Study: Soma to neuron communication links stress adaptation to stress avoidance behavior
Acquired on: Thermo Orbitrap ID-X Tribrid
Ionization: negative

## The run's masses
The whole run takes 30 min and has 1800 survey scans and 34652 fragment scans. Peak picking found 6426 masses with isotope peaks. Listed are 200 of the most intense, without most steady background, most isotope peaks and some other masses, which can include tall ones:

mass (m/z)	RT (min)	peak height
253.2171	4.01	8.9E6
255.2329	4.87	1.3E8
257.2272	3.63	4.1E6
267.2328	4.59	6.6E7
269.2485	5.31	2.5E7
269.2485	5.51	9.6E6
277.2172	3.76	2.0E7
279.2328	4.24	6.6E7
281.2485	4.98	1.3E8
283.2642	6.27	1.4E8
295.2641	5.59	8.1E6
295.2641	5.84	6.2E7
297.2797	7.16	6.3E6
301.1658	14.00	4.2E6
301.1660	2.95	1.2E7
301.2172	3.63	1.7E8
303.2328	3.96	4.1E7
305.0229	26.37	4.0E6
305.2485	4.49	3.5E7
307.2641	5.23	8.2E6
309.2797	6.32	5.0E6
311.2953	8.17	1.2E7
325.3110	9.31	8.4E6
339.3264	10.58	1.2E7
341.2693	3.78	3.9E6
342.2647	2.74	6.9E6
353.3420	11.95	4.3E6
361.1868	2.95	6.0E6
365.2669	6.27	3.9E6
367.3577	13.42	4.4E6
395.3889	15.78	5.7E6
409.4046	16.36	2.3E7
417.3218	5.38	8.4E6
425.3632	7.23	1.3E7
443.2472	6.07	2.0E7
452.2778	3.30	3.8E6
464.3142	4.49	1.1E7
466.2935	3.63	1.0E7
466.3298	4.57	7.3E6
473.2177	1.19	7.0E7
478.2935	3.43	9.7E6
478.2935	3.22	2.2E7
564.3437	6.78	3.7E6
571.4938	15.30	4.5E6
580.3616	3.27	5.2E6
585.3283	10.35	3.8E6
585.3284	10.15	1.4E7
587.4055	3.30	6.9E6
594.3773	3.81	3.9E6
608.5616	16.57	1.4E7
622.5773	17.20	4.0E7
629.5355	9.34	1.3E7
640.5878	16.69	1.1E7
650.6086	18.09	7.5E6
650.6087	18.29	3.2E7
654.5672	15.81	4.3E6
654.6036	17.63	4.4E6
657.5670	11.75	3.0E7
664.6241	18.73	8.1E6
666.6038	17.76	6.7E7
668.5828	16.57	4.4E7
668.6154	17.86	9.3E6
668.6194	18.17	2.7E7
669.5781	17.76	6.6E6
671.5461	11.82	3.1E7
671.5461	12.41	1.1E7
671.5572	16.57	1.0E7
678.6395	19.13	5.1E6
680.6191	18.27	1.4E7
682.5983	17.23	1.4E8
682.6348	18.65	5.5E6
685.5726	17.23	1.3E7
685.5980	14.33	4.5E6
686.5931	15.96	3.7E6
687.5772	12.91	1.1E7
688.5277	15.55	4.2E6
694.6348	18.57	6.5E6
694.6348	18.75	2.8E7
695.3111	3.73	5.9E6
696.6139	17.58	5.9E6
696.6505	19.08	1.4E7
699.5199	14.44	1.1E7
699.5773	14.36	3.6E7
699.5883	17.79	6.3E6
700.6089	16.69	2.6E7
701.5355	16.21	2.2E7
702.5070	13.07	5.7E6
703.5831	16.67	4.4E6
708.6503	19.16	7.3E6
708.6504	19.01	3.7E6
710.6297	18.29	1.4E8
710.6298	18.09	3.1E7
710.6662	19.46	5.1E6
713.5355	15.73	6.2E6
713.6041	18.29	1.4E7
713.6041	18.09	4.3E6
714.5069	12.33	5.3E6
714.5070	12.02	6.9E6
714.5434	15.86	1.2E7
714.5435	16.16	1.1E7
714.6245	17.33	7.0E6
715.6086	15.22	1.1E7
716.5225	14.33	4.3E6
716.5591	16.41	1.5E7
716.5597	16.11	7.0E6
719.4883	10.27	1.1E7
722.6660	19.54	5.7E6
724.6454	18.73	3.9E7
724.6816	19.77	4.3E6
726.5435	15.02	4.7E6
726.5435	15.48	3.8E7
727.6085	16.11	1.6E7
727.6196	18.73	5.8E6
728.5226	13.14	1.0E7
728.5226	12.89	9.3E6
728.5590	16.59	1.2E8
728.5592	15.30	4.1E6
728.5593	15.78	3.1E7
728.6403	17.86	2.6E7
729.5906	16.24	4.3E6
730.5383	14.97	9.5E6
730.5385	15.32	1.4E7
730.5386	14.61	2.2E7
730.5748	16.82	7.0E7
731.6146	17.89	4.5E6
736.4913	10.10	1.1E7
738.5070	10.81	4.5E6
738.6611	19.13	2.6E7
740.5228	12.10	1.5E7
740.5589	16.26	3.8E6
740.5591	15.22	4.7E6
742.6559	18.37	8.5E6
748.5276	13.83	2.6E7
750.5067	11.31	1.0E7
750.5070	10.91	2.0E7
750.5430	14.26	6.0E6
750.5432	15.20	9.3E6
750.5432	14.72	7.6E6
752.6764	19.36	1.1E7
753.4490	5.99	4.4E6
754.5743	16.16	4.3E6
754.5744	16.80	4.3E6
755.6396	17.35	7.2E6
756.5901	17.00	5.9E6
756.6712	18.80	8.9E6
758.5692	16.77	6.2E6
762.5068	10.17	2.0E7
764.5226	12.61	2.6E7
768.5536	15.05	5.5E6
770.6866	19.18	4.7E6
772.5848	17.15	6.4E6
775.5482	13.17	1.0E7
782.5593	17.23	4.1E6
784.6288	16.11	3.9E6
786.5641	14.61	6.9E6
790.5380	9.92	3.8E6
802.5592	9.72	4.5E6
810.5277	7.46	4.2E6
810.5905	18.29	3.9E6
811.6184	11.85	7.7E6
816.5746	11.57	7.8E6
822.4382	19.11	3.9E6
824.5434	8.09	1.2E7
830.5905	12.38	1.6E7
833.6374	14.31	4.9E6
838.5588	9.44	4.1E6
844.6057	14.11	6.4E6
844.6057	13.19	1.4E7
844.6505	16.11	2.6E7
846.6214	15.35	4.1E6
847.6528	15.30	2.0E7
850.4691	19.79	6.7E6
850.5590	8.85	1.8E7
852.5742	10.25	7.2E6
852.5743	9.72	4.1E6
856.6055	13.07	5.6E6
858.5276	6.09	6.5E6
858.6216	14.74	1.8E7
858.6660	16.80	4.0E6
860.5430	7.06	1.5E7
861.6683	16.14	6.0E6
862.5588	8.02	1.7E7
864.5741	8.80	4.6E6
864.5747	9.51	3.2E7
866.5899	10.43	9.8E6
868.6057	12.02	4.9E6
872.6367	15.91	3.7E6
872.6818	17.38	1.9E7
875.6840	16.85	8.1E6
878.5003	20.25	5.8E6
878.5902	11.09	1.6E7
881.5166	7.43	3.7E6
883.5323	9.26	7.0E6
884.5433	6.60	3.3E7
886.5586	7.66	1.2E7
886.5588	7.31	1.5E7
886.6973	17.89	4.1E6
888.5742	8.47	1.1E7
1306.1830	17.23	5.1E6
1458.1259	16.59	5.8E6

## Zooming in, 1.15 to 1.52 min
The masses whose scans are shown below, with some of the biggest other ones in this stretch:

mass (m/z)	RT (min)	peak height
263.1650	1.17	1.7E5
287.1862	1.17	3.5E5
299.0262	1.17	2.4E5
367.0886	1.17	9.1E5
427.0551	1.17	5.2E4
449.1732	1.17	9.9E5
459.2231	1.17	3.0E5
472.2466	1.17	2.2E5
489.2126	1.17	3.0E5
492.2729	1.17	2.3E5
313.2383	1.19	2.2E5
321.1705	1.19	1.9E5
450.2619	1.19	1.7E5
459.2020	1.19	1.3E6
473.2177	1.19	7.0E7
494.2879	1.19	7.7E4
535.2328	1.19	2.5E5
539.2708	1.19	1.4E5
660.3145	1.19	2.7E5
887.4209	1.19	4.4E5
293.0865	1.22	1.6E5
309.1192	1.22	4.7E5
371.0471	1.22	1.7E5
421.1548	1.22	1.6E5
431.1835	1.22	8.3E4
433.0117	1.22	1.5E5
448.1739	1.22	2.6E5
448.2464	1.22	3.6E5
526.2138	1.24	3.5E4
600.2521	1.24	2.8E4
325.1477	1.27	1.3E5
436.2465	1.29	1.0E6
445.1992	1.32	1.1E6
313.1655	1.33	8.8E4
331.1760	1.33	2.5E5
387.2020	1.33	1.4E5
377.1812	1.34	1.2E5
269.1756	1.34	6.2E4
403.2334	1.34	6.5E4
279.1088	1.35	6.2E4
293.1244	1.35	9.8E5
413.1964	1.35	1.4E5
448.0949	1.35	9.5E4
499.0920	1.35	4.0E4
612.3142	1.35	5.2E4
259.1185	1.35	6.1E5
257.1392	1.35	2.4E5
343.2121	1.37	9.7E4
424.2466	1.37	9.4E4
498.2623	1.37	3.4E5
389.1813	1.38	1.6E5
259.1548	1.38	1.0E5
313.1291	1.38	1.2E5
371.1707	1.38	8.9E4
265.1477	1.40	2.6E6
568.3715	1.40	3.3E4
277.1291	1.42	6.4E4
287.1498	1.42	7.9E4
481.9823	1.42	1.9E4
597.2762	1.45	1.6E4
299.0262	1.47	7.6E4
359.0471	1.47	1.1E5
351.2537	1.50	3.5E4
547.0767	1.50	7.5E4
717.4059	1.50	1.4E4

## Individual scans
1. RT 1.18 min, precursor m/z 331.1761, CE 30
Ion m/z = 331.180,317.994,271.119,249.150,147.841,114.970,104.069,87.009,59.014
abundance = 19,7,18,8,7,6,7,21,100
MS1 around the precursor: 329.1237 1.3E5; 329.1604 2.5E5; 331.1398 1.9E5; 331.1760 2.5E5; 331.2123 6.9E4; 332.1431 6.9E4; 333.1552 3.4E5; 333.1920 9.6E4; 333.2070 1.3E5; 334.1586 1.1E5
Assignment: The ion is C16H27O7-. Confidence 0.98.

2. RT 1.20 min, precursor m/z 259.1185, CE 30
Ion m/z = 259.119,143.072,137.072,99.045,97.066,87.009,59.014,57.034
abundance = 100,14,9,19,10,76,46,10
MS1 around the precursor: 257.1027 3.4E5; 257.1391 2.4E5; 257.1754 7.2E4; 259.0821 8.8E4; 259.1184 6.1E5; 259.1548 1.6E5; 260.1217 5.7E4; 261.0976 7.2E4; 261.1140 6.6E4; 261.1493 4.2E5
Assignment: The ion is C12H19O6-. Confidence 1.00.

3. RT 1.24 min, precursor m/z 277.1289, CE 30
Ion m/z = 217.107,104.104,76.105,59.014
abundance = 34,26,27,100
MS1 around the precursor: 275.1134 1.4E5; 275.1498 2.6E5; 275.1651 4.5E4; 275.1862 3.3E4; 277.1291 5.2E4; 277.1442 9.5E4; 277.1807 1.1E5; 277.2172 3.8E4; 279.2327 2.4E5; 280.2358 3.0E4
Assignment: The ion is C12H21O7-. Confidence 0.98.

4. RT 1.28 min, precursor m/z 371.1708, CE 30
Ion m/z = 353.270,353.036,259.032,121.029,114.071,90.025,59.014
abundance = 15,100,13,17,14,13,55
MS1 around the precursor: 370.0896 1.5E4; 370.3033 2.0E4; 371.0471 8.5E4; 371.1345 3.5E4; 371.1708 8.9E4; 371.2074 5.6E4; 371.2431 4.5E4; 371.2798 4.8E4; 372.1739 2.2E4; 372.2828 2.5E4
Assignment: Tentative composition C18H27O8-. A better scan would help confirm this. Much of the strong signal is not assigned to this ion. The spectrum may be mixed.

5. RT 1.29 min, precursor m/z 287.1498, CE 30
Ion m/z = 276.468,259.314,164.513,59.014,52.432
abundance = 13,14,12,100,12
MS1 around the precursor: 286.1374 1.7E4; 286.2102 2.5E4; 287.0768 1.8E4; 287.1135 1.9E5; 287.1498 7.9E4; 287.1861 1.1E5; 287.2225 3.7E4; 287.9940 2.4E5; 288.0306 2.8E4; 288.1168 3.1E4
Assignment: The ion is C14H23O6-. A better scan would help confirm this. Confidence 0.97. The spectrum may be mixed.

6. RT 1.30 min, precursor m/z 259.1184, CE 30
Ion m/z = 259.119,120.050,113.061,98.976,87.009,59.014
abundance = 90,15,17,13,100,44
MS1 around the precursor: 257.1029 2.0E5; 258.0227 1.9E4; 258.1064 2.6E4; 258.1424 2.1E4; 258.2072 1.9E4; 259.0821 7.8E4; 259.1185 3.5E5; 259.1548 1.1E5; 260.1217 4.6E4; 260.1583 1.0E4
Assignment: The ion is C12H19O6-. Confidence 0.97.

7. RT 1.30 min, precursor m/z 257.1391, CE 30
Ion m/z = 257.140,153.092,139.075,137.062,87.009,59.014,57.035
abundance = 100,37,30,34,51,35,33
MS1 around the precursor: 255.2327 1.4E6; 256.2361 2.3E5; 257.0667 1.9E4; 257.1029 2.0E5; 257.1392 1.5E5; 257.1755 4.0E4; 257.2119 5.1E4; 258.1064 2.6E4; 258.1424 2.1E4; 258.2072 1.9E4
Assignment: The ion is C13H21O5-. Confidence 1.00.

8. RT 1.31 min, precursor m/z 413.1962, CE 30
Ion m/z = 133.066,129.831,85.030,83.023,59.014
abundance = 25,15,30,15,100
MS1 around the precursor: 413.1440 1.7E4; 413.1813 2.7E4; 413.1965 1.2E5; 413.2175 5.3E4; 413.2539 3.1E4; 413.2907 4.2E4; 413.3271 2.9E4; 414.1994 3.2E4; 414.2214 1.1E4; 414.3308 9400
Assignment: Tentative composition C24H29O6-. A better scan would help confirm this. Confidence 0.83. The spectrum may be mixed.

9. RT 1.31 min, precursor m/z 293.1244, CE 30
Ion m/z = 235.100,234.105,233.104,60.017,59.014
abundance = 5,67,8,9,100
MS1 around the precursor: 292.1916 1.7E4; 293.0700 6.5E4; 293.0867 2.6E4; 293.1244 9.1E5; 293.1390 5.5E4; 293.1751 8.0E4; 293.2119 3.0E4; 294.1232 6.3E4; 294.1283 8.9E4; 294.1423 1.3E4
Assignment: Tentative composition C12H21O8-. Another ion of the same compound would help confirm this. Confidence 0.79.

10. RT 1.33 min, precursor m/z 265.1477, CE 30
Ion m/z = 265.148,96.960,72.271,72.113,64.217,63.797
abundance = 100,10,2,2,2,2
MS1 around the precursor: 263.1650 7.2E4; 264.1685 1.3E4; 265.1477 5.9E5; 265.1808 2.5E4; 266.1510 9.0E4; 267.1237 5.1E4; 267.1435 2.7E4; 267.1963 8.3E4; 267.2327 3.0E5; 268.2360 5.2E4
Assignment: [M-H]- of C12H26O4S; probably Dodecyl sulfate, CCCCCCCCCCCCOS(=O)(=O)O or a near isomer. Confidence 0.74. Likely class: Organic sulfuric acids and derivatives. A better scan would help confirm this.

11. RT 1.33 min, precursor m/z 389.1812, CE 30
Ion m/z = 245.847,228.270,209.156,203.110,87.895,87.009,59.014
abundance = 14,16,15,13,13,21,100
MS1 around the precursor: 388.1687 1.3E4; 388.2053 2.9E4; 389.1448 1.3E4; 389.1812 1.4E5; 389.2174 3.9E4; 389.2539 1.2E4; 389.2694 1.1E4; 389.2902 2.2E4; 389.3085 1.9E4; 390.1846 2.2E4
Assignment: Tentative composition C18H29O9-. Confidence 0.72.

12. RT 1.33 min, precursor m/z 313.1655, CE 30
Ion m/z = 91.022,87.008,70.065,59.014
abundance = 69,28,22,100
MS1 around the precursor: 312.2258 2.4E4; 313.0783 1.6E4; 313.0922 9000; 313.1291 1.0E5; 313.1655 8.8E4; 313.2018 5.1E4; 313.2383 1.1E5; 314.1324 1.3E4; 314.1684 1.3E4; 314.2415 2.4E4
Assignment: Tentative composition C16H25O6-. Confidence 0.72. The spectrum may be mixed.

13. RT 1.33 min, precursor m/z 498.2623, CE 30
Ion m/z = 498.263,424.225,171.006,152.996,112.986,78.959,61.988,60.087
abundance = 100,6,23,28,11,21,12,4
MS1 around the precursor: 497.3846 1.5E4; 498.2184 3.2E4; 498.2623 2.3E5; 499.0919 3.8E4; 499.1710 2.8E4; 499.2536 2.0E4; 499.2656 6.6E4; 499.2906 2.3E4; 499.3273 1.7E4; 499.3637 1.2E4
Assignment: Tentative composition C25H41NO7P-. Confidence 0.89. Likely class: Glycerophospholipids.

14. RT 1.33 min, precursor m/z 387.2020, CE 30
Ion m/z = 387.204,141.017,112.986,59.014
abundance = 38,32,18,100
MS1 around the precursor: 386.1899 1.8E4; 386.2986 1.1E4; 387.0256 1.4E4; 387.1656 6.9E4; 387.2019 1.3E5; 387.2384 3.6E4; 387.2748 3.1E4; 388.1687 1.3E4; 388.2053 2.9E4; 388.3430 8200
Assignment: Tentative composition C19H31O8-. A better scan would help confirm this. Confidence 0.88. The spectrum may be mixed.

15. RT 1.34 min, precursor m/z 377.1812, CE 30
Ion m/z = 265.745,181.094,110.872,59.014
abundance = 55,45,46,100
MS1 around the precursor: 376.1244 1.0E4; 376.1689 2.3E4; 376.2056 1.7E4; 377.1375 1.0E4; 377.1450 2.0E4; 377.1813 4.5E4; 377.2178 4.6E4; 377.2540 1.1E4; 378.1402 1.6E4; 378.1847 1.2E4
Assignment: Tentative composition C17H29O9-. A better scan would help confirm this. The spectrum may be mixed.

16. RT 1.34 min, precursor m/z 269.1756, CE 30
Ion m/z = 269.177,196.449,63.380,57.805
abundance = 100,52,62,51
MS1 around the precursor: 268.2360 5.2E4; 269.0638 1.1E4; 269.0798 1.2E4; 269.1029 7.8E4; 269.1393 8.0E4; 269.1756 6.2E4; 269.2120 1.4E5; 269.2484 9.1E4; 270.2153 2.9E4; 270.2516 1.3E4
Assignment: The ion is C15H25O4-. A better scan would help confirm this. The spectrum may be mixed.

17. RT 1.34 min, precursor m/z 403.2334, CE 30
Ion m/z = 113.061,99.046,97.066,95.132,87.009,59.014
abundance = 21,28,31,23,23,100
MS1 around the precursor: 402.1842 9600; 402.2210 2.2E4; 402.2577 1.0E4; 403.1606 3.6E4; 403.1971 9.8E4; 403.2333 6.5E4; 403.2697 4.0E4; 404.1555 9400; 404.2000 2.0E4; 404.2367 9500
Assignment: The ion is C20H35O8-. Confidence 0.98.

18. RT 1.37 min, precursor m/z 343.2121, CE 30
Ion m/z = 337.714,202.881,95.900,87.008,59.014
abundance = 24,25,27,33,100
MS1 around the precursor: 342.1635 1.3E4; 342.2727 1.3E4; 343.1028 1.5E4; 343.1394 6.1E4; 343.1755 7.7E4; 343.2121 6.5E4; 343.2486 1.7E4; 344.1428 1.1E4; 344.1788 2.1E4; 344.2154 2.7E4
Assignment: The ion is C18H31O6-. Confidence 0.95.

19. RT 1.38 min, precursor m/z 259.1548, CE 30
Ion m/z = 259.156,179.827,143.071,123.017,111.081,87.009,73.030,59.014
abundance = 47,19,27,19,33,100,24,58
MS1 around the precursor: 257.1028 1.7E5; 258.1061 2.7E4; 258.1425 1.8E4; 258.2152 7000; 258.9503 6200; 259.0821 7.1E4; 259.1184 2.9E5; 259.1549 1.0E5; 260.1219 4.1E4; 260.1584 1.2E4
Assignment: The ion is C13H23O5-. Confidence 1.00.

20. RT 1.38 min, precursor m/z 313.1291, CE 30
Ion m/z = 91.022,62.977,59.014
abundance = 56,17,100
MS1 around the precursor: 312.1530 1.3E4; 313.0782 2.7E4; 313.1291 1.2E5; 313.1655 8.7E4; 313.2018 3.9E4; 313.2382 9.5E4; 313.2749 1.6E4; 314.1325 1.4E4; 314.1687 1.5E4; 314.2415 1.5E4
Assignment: The ion is C15H21O7-. Another ion of the same compound would help confirm this. Confidence 0.91.

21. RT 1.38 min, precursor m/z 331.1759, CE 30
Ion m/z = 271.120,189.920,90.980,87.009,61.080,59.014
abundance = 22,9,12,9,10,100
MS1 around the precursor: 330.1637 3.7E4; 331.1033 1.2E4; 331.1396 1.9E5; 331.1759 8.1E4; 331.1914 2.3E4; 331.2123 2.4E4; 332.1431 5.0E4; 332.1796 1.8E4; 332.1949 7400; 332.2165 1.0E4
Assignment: The ion is C16H27O7-. Confidence 0.98.

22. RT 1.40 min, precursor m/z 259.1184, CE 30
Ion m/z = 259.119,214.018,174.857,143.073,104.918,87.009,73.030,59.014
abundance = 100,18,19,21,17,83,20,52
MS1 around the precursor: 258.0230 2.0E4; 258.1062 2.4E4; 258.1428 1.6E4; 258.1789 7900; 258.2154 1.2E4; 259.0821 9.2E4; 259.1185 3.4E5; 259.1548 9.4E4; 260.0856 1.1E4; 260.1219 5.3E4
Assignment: The ion is C12H19O6-. Confidence 1.00.

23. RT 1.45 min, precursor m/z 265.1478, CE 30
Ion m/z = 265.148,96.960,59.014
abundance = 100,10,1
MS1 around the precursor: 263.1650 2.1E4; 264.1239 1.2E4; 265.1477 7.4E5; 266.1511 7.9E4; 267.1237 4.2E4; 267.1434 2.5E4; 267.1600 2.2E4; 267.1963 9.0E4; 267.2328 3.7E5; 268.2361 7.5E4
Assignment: [M-H]- of C12H26O4S; probably Dodecyl sulfate, CCCCCCCCCCCCOS(=O)(=O)O or a near isomer. Confidence 0.80. Likely class: Organic sulfuric acids and derivatives.

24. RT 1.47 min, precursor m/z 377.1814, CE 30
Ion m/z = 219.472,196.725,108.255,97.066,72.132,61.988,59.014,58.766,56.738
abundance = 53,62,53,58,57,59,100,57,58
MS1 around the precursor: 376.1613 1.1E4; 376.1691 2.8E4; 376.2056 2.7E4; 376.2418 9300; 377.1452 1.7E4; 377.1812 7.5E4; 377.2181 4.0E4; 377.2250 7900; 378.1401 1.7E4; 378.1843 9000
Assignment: Tentative composition C17H29O9-. A better scan would help confirm this. Much of the strong signal is not assigned to this ion.

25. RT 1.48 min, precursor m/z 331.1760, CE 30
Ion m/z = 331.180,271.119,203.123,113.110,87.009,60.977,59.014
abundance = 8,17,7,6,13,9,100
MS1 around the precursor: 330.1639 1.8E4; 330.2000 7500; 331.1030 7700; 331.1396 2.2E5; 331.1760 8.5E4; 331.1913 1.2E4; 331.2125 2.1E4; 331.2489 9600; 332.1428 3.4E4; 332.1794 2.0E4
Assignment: The ion is C16H27O7-. Confidence 0.98.

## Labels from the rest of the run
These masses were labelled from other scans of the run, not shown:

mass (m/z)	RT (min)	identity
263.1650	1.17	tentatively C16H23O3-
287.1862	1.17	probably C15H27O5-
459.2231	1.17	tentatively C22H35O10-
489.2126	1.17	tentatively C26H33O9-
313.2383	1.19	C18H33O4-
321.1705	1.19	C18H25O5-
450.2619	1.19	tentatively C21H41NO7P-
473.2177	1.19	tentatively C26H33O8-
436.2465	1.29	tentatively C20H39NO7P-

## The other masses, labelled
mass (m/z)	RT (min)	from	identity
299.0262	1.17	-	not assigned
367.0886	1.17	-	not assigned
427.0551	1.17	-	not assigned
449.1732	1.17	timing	probably [M+Cl]- of the molecule that gives 473.2177 (tentatively C24H30O6)
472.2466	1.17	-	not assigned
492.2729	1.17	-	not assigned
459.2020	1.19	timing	probably [M+HCOO]- of the molecule that gives 473.2177 (tentatively C24H30O6)
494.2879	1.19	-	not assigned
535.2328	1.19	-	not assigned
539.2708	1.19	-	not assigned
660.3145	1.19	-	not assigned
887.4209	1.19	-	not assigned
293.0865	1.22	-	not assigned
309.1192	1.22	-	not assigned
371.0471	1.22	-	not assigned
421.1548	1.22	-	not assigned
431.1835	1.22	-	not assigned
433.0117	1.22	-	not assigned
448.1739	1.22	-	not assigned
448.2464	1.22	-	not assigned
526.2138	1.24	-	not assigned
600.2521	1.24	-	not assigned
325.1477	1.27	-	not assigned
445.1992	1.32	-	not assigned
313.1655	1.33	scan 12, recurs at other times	tentatively C16H25O6- (the spectrum may be mixed) (perhaps background, or a peak's tail)
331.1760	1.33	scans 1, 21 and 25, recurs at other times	C16H27O7- (perhaps background, or a peak's tail)
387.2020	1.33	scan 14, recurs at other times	tentatively C19H31O8- (the spectrum may be mixed) (perhaps background, or a peak's tail)
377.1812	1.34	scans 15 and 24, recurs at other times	tentatively C17H29O9- (the spectrum may be mixed) (perhaps background, or a peak's tail)
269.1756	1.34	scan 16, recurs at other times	probably C15H25O4- (the spectrum may be mixed) (perhaps background, or a peak's tail)
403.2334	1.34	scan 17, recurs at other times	C20H35O8- (perhaps background, or a peak's tail)
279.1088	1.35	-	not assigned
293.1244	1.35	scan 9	tentatively C12H21O8-
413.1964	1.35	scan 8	tentatively C24H29O6- (the spectrum may be mixed)
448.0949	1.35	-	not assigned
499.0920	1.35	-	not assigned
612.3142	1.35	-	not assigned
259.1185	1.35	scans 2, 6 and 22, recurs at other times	C12H19O6- (perhaps background, or a peak's tail)
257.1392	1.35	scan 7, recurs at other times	C13H21O5- (perhaps background, or a peak's tail)
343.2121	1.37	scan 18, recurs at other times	C18H31O6- (perhaps background, or a peak's tail)
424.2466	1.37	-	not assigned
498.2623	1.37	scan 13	tentatively C25H41NO7P-
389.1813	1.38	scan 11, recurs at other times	tentatively C18H29O9- (perhaps background, or a peak's tail)
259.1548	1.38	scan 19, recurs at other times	C13H23O5- (perhaps background, or a peak's tail)
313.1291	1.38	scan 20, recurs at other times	probably C15H21O7- (perhaps background, or a peak's tail)
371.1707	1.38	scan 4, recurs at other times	tentatively C18H27O8- (the spectrum may be mixed) (perhaps background, or a peak's tail)
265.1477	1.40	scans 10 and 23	likely Dodecyl sulfate or an isomer, C12H26O4S [M-H]-, usually a lab contaminant
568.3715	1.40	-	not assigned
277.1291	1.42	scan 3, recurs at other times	C12H21O7- (perhaps background, or a peak's tail)
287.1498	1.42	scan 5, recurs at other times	probably C14H23O6- (the spectrum may be mixed) (perhaps background, or a peak's tail)
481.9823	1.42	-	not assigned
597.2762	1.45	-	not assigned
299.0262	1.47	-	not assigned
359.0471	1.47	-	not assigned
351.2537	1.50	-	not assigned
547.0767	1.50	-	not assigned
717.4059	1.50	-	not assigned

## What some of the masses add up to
- At 1.19 min, 3 masses probably come from one molecule, C24H30O6: 473.2177 [M+CH3COO]-, 459.2020 [M+HCOO]- and 449.1732 [M+Cl]-.